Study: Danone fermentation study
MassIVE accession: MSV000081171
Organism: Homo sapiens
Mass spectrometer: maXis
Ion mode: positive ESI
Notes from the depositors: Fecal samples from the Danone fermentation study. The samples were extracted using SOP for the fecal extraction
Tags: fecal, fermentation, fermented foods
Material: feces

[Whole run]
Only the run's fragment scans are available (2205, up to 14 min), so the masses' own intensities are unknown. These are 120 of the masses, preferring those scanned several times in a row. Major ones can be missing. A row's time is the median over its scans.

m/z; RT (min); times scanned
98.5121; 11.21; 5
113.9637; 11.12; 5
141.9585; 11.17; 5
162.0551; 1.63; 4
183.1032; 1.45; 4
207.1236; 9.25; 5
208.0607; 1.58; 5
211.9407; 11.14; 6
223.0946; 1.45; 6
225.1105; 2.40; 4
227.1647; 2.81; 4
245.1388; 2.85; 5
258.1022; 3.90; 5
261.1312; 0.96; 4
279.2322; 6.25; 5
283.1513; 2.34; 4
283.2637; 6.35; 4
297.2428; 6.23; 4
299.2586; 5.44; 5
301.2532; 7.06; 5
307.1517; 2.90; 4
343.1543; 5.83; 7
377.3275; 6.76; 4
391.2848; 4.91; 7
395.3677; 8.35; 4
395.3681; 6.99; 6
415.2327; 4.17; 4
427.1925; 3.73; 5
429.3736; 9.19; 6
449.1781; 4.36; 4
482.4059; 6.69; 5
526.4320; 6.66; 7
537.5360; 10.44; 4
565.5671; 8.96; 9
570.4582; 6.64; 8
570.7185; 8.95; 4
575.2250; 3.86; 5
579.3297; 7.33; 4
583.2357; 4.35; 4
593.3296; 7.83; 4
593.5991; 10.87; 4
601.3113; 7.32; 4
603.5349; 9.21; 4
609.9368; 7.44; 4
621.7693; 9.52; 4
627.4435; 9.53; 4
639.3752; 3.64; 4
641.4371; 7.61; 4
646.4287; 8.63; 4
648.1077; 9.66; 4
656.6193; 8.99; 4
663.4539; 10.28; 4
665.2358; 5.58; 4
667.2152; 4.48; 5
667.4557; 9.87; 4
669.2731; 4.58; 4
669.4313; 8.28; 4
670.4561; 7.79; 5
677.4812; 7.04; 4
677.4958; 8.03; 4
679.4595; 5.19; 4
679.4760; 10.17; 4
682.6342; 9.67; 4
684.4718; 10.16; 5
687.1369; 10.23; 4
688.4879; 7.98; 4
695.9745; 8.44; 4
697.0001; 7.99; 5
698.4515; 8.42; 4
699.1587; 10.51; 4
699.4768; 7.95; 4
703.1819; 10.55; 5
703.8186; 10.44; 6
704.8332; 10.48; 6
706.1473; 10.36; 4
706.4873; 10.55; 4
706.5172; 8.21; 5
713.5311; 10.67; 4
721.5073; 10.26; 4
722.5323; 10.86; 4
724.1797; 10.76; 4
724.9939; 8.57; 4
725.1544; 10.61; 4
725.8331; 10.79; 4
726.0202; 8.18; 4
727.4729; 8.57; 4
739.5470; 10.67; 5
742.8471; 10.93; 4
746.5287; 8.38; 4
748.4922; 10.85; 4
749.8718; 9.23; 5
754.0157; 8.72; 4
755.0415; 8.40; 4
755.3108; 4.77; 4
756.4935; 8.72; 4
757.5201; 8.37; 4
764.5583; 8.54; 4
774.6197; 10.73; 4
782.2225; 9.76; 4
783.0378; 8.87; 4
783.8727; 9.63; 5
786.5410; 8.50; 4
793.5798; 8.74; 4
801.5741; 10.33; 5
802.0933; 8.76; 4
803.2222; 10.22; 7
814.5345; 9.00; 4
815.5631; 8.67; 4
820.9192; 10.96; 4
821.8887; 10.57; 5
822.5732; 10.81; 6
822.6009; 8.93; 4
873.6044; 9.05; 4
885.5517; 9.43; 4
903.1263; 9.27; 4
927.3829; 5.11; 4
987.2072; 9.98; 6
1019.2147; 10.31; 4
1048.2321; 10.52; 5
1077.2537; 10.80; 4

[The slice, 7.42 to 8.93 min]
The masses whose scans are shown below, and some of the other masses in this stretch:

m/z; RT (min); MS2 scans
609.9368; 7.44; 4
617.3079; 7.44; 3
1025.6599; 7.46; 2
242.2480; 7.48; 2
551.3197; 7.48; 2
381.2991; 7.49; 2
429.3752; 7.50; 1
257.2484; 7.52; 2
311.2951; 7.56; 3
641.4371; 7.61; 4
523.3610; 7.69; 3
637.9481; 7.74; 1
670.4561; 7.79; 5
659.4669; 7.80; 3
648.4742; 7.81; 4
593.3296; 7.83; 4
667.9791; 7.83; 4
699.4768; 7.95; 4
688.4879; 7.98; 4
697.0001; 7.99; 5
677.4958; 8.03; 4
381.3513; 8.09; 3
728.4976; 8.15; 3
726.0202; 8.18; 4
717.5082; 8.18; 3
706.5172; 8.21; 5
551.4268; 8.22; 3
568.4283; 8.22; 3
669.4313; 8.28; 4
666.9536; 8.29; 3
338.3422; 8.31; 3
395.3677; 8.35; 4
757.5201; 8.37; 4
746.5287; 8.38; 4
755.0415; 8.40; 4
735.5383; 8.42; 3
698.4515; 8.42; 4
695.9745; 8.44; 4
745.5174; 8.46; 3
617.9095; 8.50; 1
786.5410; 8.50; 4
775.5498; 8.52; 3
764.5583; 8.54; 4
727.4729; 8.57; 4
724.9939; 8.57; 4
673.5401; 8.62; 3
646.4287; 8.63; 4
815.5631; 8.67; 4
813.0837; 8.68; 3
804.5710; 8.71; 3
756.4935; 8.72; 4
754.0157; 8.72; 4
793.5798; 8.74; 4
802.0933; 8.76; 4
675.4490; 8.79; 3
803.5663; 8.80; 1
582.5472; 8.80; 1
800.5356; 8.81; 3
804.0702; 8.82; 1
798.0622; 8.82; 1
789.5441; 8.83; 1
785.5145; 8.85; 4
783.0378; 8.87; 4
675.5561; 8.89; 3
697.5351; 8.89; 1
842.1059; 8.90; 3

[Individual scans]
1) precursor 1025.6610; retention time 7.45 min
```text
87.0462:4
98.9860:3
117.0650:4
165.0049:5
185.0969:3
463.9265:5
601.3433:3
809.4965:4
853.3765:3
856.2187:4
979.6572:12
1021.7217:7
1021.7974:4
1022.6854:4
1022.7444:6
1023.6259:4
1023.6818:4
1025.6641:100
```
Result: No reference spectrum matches. No confident formula. Losses from the precursor: CH2O2 to 979.6572.

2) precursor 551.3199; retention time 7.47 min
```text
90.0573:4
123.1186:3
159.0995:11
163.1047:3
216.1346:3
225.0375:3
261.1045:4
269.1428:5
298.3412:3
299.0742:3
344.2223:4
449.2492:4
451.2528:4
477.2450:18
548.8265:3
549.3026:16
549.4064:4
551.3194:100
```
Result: Tentative composition C28H48NaO9+. This ion alone may not settle the call.

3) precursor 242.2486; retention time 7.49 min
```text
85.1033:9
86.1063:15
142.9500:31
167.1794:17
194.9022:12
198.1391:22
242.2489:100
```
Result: Tentative composition C15H32NO+. A better scan would help confirm this.

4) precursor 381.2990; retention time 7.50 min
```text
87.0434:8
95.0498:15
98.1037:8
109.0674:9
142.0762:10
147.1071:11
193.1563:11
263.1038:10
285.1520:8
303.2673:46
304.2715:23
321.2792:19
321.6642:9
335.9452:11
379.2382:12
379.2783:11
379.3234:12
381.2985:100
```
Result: Tentative composition C23H41O4+. A better scan would help confirm this.

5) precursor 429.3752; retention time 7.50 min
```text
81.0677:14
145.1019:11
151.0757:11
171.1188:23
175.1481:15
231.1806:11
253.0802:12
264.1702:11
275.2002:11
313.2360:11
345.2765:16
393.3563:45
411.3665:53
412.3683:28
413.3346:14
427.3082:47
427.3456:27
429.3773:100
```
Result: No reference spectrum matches. No confident formula. Fragments with one fitting formula: 145.1019 C11H13+.

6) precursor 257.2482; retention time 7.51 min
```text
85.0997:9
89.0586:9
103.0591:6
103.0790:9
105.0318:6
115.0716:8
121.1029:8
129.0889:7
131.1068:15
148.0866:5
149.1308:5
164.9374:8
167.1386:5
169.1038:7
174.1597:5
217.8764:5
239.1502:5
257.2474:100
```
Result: C16H33O2+; most likely C16H32O2 as [M+H]+. No structure assigned.

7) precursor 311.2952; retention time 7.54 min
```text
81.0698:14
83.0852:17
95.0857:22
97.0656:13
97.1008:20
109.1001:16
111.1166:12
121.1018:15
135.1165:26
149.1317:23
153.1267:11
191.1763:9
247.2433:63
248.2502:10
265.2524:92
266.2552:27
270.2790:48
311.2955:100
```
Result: C20H39O2+; most likely C20H38O2 as [M+H]+. No structure assigned. Likely class: Fatty Acyls.
Assigned peaks: m/z 311.2955 precursor; m/z 265.2524 C18H33O+ (loss of C2H6O); m/z 247.2433 C18H31+; m/z 153.1267 C10H17O+; m/z 135.1165 C10H15+; m/z 121.1018 C9H13+; m/z 111.1166 C8H15+; m/z 97.1008 C7H13+; m/z 97.0656 C6H9O+; m/z 95.0857 C7H11+; m/z 83.0852 C6H11+; m/z 81.0698 C6H9+

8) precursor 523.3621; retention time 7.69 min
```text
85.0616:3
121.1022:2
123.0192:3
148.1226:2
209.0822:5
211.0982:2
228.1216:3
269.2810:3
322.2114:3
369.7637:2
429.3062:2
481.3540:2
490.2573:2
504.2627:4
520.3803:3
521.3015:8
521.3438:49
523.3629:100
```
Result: Tentative composition C30H51O7+. A better scan would help confirm this.

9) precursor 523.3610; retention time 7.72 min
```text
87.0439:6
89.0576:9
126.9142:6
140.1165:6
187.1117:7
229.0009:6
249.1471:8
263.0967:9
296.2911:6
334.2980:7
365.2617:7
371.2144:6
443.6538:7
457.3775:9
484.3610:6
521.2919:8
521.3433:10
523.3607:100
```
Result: Tentative composition C30H51O7+. A better scan would help confirm this.

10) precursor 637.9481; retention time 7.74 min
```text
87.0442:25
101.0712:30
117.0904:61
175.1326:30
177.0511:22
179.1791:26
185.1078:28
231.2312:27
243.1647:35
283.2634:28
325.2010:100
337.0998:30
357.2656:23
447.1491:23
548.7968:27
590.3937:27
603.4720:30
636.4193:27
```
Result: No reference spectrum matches. No confident formula. Fragments with one fitting formula: 101.0712 C4H9N2O+, 87.0442 C4H7O2+.

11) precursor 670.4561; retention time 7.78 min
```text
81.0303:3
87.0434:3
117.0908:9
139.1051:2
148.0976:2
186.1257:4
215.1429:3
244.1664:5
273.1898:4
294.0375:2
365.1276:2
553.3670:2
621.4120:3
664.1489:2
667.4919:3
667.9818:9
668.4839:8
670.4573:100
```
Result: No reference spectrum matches. No confident formula. Fragments with one fitting formula: 148.0976 C6H14NO3+, 87.0434 C4H7O2+.

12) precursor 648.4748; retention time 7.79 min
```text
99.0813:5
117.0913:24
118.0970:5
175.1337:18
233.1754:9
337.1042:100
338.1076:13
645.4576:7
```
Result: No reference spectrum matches. No confident formula. Fragments with one fitting formula: 117.0913 C6H13O2+, 99.0813 C6H11O+.

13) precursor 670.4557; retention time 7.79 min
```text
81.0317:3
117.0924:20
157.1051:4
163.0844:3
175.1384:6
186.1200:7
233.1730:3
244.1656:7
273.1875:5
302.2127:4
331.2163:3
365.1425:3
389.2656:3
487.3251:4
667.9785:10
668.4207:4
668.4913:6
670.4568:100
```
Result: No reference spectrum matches. No confident formula.

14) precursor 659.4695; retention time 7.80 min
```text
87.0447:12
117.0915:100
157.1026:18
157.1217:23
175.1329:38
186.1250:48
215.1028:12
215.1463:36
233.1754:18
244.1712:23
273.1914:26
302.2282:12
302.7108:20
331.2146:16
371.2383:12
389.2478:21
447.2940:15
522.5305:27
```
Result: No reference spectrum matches. No confident formula. Fragments with one fitting formula: 117.0915 C6H13O2+, 87.0447 C4H7O2+.

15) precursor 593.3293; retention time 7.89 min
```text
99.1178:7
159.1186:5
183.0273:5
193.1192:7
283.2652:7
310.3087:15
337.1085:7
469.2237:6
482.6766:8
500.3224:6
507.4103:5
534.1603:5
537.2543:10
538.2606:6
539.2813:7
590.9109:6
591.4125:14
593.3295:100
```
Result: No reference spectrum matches. No confident formula. Fragments with one fitting formula: 99.1178 C7H15+.

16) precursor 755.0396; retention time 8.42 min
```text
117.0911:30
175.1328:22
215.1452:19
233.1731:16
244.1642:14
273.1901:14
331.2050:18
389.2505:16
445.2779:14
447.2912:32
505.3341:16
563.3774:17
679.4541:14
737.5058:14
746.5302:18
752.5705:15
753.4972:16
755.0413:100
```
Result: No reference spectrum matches. No confident formula. Fragments with one fitting formula: 117.0911 C6H13O2+.

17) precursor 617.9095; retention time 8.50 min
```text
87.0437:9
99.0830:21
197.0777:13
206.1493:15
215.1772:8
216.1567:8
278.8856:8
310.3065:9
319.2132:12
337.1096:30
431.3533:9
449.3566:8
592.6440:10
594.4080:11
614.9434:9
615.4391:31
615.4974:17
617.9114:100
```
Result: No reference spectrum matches. No confident formula. Fragments with one fitting formula: 87.0437 C4H7O2+.

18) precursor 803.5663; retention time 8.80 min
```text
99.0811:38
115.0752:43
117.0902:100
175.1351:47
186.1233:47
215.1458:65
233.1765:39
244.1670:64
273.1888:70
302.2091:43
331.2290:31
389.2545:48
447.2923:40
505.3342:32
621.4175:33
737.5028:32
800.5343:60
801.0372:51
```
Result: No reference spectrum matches. No confident formula. Fragments with one fitting formula: 99.0811 C6H11O+.

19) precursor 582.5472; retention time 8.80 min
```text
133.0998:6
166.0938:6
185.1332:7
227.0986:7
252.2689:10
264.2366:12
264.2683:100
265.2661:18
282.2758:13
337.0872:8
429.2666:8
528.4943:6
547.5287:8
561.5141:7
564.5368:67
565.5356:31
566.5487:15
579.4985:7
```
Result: Tentatively the lipid Cer 36:1;O3 (C36H71NO4, [M+H]+). A better scan would help confirm this.
Assigned peaks: m/z 564.5368 C36H70NO3+ (loss of H2O); m/z 264.2683 C18H34N+; m/z 252.2689 C17H34N+; m/z 185.1332 C14H17+

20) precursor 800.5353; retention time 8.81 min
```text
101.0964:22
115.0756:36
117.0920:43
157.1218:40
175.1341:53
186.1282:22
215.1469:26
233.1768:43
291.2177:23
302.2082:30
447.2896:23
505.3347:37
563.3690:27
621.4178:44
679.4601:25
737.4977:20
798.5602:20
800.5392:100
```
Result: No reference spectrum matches. No confident formula. Fragments with one fitting formula: 115.0756 C6H11O2+, 101.0964 C6H13O+.

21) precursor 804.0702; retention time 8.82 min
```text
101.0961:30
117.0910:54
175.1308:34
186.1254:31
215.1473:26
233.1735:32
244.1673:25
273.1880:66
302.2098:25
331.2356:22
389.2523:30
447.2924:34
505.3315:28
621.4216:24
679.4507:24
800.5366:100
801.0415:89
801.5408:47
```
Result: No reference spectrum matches. No confident formula. Fragments with one fitting formula: 101.0961 C6H13O+.

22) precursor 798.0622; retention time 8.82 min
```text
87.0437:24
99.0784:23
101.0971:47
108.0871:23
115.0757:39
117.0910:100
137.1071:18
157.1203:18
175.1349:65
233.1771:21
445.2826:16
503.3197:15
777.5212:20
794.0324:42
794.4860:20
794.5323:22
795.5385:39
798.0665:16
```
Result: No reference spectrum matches. No confident formula. Fragments with one fitting formula: 137.1071 C8H13N2+, 115.0757 C6H11O2+, 87.0437 C4H7O2+.

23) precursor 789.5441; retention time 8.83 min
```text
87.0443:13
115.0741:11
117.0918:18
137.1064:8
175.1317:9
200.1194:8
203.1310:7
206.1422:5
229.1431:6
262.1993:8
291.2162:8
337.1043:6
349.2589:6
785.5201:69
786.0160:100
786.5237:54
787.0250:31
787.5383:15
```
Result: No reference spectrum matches. No confident formula. Fragments with one fitting formula: 117.0918 C6H13O2+, 87.0443 C4H7O2+.

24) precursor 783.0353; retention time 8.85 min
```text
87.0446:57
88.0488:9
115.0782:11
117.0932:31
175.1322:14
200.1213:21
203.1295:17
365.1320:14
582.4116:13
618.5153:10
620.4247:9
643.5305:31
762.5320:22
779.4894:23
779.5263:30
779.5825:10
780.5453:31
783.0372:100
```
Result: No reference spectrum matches. No confident formula. Fragments with one fitting formula: 87.0446 C4H7O2+.

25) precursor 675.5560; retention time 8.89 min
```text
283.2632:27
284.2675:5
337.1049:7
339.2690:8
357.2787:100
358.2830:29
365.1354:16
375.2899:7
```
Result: C42H75O6+; most likely C42H74O6 as [M+H]+. No structure assigned. Likely class: Steroids and steroid derivatives.
Assigned peaks: m/z 375.2899 C24H39O3+; m/z 357.2787 C24H37O2+; m/z 339.2690 C24H35O+; m/z 283.2632 C18H35O2+
Structure candidates for C42H74O6 [M+H]+, most likely first: CCCCCCC(O)CCCCCCCCCCC(=O)OC1CCC2(C)C(CCC3C2CC(O)C2(C)C(C(C)CCC(=O)O)CCC32)C1 (in silico) 8%; CCCCCCC(O)CCCCCCCCCCC(=O)OC1CCC2(C)C(C1)CC(O)C1C2CCC2(C)C(C(C)CCC(=O)O)CCC12 (in silico) 6%; none of these 86%

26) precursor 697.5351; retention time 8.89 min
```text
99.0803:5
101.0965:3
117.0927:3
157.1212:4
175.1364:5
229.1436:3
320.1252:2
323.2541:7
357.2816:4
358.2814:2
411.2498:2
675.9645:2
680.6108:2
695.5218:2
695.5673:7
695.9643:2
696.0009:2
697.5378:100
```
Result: Tentative composition C42H74NaO6+. This ion alone may not settle the call.

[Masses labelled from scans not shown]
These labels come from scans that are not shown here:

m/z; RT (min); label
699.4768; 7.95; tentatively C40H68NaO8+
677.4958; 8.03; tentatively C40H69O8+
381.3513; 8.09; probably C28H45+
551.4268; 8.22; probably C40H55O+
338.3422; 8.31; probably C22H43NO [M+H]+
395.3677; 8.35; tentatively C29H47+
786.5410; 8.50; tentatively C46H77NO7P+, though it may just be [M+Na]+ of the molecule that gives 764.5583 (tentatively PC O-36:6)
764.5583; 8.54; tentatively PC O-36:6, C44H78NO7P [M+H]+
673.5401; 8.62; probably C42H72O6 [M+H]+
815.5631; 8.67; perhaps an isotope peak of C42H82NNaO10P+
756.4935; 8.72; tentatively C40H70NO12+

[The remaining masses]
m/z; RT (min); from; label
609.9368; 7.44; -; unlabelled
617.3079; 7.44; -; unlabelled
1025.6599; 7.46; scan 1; unlabelled
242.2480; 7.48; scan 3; tentatively C15H32NO+
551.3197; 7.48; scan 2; tentatively C28H48NaO9+
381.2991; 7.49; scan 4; tentatively C23H41O4+
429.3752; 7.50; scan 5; unlabelled
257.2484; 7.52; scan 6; probably C16H32O2 [M+H]+
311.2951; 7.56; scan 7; probably C20H38O2 [M+H]+
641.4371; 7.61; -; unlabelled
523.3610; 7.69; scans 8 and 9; tentatively C30H51O7+
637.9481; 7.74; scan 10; unlabelled
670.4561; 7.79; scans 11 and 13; unlabelled
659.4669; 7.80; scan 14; unlabelled
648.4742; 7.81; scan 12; unlabelled
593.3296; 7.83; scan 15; unlabelled
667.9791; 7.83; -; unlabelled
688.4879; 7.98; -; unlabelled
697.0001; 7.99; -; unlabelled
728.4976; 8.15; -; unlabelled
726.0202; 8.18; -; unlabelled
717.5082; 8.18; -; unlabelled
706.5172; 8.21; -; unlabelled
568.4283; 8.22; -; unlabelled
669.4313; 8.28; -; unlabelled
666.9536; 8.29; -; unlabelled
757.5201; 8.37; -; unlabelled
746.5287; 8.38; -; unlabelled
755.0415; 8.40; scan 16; unlabelled
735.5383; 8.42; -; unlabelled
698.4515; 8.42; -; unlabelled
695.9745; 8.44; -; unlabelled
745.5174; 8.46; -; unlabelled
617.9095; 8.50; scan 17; unlabelled
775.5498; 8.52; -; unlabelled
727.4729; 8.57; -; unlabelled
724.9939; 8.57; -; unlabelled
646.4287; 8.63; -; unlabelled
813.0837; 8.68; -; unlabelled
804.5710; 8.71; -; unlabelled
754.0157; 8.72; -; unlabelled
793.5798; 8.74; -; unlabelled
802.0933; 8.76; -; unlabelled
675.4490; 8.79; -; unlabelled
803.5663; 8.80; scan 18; unlabelled
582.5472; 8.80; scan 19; tentatively Cer 36:1;O3, C36H71NO4 [M+H]+
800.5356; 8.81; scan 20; unlabelled
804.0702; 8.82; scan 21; unlabelled
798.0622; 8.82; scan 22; unlabelled
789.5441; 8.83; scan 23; unlabelled
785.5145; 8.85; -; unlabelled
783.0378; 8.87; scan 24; unlabelled
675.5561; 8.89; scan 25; probably C42H74O6 [M+H]+
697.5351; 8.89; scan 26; tentatively C42H74NaO6+
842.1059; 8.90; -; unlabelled